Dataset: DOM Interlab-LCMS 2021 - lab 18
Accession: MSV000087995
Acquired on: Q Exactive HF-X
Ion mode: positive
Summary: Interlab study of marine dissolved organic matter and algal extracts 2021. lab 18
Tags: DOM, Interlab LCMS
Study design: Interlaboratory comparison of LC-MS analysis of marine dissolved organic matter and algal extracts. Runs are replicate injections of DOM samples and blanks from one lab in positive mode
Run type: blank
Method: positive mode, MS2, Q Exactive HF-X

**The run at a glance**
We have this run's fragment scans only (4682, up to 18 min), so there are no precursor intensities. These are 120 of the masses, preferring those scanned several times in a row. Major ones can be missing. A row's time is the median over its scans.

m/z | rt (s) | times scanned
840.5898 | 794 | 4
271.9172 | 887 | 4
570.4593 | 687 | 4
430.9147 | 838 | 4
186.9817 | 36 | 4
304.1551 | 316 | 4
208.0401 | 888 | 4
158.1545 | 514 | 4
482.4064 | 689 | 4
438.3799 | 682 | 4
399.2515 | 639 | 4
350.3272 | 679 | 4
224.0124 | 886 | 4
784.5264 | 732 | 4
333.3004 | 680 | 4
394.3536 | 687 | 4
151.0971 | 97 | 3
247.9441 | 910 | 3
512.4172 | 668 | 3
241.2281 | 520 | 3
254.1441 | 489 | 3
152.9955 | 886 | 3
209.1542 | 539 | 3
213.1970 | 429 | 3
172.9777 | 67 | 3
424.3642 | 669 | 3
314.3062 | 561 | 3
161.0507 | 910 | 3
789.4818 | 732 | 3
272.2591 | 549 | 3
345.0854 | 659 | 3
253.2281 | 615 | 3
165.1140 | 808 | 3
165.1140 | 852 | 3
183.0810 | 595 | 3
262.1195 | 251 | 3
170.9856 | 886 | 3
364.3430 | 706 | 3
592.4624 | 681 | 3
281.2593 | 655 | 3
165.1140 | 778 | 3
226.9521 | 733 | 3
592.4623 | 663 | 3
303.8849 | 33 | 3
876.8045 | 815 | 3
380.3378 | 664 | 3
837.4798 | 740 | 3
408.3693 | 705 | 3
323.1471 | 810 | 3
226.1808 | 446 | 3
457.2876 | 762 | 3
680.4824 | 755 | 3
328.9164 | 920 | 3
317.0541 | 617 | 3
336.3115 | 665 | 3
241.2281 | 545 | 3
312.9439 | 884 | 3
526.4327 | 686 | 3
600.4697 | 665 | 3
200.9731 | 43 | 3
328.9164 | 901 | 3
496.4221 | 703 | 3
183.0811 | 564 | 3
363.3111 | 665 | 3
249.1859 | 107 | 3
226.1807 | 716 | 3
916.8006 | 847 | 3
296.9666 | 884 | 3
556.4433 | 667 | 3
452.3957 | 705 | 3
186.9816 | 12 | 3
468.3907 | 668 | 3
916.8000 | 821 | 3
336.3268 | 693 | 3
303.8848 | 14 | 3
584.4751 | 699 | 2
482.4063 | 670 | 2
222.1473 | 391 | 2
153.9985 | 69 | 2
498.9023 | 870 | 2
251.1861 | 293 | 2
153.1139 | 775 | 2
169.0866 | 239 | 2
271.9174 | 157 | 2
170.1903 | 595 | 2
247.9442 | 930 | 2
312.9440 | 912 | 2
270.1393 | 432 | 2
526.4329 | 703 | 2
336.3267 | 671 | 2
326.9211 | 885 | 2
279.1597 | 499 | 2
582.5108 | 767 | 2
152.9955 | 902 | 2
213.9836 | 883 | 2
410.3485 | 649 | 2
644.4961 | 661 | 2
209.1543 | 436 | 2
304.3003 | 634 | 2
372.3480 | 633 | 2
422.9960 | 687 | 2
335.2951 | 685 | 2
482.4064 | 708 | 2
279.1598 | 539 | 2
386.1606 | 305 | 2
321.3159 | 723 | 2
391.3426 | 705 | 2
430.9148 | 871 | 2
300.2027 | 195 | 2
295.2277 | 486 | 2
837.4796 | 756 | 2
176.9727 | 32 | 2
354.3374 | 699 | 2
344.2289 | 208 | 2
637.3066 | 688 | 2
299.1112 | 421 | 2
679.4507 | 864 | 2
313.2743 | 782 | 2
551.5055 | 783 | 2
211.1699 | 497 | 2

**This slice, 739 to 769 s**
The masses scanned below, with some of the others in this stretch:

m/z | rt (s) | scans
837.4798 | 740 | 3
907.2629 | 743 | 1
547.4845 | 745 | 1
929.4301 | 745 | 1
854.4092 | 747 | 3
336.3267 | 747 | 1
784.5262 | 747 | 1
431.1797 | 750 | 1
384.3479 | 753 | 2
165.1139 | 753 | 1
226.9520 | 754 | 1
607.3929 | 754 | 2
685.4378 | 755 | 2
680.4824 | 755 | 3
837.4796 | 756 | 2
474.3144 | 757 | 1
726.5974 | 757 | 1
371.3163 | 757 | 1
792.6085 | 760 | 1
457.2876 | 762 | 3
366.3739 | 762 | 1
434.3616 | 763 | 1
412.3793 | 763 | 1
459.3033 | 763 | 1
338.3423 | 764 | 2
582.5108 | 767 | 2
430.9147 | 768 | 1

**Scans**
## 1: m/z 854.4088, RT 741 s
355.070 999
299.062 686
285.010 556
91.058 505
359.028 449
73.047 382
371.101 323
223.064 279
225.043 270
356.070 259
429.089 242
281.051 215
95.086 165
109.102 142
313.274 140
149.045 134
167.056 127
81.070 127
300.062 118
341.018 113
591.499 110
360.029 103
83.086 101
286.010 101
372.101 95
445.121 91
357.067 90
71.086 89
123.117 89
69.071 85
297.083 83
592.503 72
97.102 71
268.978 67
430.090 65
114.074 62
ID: By mass alone: 149.045 C5H9O5+, 109.102 C8H13+, 95.086 C7H11+, 83.086 C6H11+, 81.070 C6H9+. Formula: undetermined. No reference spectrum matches.

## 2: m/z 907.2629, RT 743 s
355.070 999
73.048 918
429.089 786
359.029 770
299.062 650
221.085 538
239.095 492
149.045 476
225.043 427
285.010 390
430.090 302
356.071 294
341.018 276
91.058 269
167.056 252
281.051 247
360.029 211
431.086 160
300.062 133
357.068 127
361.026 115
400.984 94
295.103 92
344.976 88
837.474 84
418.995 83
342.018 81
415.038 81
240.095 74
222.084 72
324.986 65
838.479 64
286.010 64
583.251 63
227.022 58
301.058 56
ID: By mass alone: 149.045 C5H9O5+. Formula: undetermined. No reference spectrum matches.

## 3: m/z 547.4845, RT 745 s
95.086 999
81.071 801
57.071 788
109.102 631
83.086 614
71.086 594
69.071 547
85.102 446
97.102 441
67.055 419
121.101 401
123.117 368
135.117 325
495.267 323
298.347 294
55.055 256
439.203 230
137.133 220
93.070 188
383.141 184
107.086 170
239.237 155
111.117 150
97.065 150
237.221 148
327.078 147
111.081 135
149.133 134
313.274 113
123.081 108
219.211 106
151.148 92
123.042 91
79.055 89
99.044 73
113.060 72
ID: Ranked ion formulas (unconfirmed): C34H63N2O3+ 0.66. The first would be C34H62N2O3 as [M+H]+. Under C34H63N2O3+: fragments: 95.086 C7H11+, 81.071 C6H9+. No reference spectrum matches.

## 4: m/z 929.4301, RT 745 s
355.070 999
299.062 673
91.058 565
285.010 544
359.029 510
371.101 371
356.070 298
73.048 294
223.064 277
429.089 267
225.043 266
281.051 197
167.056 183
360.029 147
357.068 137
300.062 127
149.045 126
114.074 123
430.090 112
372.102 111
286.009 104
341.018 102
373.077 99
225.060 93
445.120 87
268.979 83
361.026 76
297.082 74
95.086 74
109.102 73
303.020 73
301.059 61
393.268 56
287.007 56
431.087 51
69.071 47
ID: By mass alone: 149.045 C5H9O5+, 109.102 C8H13+, 95.086 C7H11+. Formula: undetermined. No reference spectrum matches.

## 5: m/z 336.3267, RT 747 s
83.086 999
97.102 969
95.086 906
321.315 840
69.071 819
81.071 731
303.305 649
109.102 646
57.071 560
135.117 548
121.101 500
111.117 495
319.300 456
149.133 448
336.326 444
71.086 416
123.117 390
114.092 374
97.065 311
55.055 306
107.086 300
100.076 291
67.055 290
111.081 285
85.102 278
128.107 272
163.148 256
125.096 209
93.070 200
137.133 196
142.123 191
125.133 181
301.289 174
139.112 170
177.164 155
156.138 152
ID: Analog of FA 22:1 amide; mass difference -2.0157, -H2. That gives C22H41NO ([M+H]+). Reads as two fewer hydrogens (one more ring or double bond).

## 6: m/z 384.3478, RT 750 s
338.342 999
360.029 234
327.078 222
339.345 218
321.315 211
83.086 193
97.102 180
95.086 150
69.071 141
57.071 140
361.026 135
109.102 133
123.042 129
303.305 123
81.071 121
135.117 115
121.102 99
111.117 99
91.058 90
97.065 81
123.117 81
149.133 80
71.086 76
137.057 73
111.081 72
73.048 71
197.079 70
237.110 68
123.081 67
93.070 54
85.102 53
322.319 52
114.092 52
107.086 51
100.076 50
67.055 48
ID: Fragment formulas: 338.342 C22H44NO+, 321.315 C22H41O+. Likely formula C23H45NO3 ([M+H]+, ion C23H46NO3+).
Structure candidates for C23H45NO3 [M+H]+, most likely first:
23-amino-23-oxotricosanoic acid, NC(=O)CCCCCCCCCCCCCCCCCCCCCC(=O)O (15%)
something else (85%)

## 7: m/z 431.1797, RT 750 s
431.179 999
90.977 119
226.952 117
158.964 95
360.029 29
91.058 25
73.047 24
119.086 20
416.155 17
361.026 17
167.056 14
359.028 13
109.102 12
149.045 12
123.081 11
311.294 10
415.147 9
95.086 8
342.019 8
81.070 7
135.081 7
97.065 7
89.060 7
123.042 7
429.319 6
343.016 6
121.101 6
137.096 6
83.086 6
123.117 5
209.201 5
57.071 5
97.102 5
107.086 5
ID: By mass alone: 149.045 C5H9O5+, 123.081 C8H11O+, 119.086 C9H11+, 109.102 C8H13+, 95.086 C7H11+. Formula: undetermined. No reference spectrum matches.

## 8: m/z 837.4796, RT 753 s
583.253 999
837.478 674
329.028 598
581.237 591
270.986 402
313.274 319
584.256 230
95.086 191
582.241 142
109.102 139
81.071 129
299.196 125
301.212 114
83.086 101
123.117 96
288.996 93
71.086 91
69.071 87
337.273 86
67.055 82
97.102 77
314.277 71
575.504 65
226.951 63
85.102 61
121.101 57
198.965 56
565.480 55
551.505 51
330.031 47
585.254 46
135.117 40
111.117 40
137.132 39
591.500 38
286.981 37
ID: By mass alone: 123.117 C9H15+, 109.102 C8H13+, 95.086 C7H11+, 83.086 C6H11+, 81.071 C6H9+. Formula: undetermined. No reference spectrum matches.

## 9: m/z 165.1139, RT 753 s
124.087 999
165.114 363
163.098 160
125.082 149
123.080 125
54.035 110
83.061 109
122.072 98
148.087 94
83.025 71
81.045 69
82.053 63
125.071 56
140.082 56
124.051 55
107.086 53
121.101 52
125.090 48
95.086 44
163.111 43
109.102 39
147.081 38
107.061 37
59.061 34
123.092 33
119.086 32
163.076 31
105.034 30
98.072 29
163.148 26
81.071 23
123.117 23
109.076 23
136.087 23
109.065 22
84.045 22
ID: Ion formula C8H13N4+; adduct and structure open.

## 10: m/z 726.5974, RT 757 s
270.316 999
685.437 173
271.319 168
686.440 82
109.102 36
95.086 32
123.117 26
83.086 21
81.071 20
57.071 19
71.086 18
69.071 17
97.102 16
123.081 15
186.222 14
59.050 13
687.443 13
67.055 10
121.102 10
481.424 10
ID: Ranked ion formulas (unconfirmed): C46H81NO3P+ 0.08. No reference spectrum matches.

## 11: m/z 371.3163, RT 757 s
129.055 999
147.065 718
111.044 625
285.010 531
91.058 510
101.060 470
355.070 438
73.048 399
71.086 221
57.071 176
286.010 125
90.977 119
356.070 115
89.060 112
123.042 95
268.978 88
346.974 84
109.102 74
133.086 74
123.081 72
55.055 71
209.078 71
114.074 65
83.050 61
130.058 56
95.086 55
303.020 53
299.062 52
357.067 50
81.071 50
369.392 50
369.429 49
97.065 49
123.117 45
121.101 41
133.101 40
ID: Fragments: 147.065 C6H11O4+, 129.055 C6H9O3+, 111.044 C6H7O2+. Ion formula C22H43O4+; adduct and structure open.

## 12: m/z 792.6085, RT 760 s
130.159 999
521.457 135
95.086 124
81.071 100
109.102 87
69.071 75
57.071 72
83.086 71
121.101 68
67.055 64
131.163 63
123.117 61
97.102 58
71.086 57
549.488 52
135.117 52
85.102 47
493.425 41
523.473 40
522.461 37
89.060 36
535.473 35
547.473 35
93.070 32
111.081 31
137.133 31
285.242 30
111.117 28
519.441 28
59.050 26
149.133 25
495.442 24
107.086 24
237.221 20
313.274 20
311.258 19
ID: By mass alone: 130.159 C8H20N+, 109.102 C8H13+, 95.086 C7H11+, 81.071 C6H9+, 69.071 C5H9+. Formula: undetermined. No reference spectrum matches.

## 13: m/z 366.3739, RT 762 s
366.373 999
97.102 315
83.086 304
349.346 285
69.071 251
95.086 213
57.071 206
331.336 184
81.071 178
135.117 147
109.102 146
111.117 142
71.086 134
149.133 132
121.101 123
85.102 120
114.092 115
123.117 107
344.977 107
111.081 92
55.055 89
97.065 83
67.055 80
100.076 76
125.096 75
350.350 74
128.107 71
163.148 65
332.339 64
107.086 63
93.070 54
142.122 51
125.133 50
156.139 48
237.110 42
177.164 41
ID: Fragments: 331.336 C24H43+, 97.102 C7H13+, 95.086 C7H11+, 83.086 C6H11+, 69.071 C5H9+, 57.071 C4H9+. Ion formula C24H48NO+; adduct and structure open.

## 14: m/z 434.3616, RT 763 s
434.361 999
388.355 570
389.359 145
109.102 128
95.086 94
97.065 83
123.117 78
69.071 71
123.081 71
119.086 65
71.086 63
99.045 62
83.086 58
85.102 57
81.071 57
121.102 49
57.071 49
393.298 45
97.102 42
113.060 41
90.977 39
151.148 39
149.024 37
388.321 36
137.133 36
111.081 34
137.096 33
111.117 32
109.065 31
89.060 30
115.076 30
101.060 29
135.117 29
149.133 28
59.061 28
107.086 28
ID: Ion formula C25H49NNaO3+; adduct and structure open. Another ion of the same compound would help confirm this.

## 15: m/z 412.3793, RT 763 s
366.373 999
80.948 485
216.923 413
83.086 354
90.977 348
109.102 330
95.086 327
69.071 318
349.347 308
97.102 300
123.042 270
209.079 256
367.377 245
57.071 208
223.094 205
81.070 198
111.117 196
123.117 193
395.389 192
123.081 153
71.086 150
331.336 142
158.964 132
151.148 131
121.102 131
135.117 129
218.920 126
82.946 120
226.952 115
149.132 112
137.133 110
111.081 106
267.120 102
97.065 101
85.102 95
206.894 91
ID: Losses from the precursor: CH2O2 to 366.373. Likely formula C25H49NO3 ([M+H]+, ion C25H50NO3+).
Structure candidates for C25H49NO3 [M+H]+, most likely first:
Tricosanoylglycine, CCCCCCCCCCCCCCCCCCCCCCC(=O)NCC(=O)O (43%)
something else (57%)

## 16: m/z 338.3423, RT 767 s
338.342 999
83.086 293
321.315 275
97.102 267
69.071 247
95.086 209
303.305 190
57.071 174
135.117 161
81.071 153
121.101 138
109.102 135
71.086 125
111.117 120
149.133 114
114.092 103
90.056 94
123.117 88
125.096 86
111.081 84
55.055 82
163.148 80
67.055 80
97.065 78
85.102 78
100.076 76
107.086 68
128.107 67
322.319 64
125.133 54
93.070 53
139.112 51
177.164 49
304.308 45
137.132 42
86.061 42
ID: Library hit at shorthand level: FA 22:1 amide | C22H43NO | [M+H]+. Compound class: fatty acid amide.

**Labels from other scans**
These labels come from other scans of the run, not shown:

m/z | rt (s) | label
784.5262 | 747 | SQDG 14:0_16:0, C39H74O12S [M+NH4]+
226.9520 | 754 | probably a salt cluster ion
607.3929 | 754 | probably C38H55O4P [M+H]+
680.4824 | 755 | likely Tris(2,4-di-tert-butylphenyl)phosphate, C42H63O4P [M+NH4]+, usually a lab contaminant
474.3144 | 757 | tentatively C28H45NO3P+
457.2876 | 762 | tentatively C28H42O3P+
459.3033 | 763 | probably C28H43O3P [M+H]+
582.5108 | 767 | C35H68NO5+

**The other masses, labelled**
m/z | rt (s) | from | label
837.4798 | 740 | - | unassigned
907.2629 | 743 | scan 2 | unassigned
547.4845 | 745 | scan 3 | unassigned
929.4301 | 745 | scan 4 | unassigned
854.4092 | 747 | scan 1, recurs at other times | unassigned (perhaps background, or a peak's tail)
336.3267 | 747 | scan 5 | probably C22H41NO [M+H]+
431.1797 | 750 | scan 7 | unassigned
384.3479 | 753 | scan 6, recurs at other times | probably C23H45NO3 [M+H]+ (perhaps background, or a peak's tail)
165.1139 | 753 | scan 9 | C8H13N4+
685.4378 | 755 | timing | probably [M+Na]+ of the molecule that gives 680.4824 (likely Tris(2,4-di-tert-butylphenyl)phosphate), usually a lab contaminant
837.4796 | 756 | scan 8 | unassigned
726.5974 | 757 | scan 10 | unassigned
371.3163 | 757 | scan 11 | C22H43O4+
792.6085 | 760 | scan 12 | unassigned
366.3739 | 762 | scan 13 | C24H48NO+
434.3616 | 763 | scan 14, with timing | probably [M+Na]+ of the molecule that gives 412.3793 (C25H49NO3)
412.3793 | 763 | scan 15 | probably C25H49NO3 [M+H]+
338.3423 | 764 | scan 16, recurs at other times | putatively FA 22:1 amide, C22H43NO [M+H]+, usually a lab contaminant (perhaps background, or a peak's tail)
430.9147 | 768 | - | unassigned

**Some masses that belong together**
- At 755 s, 2 masses probably come from one molecule, likely Tris(2,4-di-tert-butylphenyl)phosphate (C42H63O4P), usually a lab contaminant: 680.4824 [M+NH4]+ and 685.4378 [M+Na]+.
- At 763 s, 2 masses probably come from one molecule, C25H49NO3: 412.3793 [M+H]+ and 434.3616 [M+Na]+.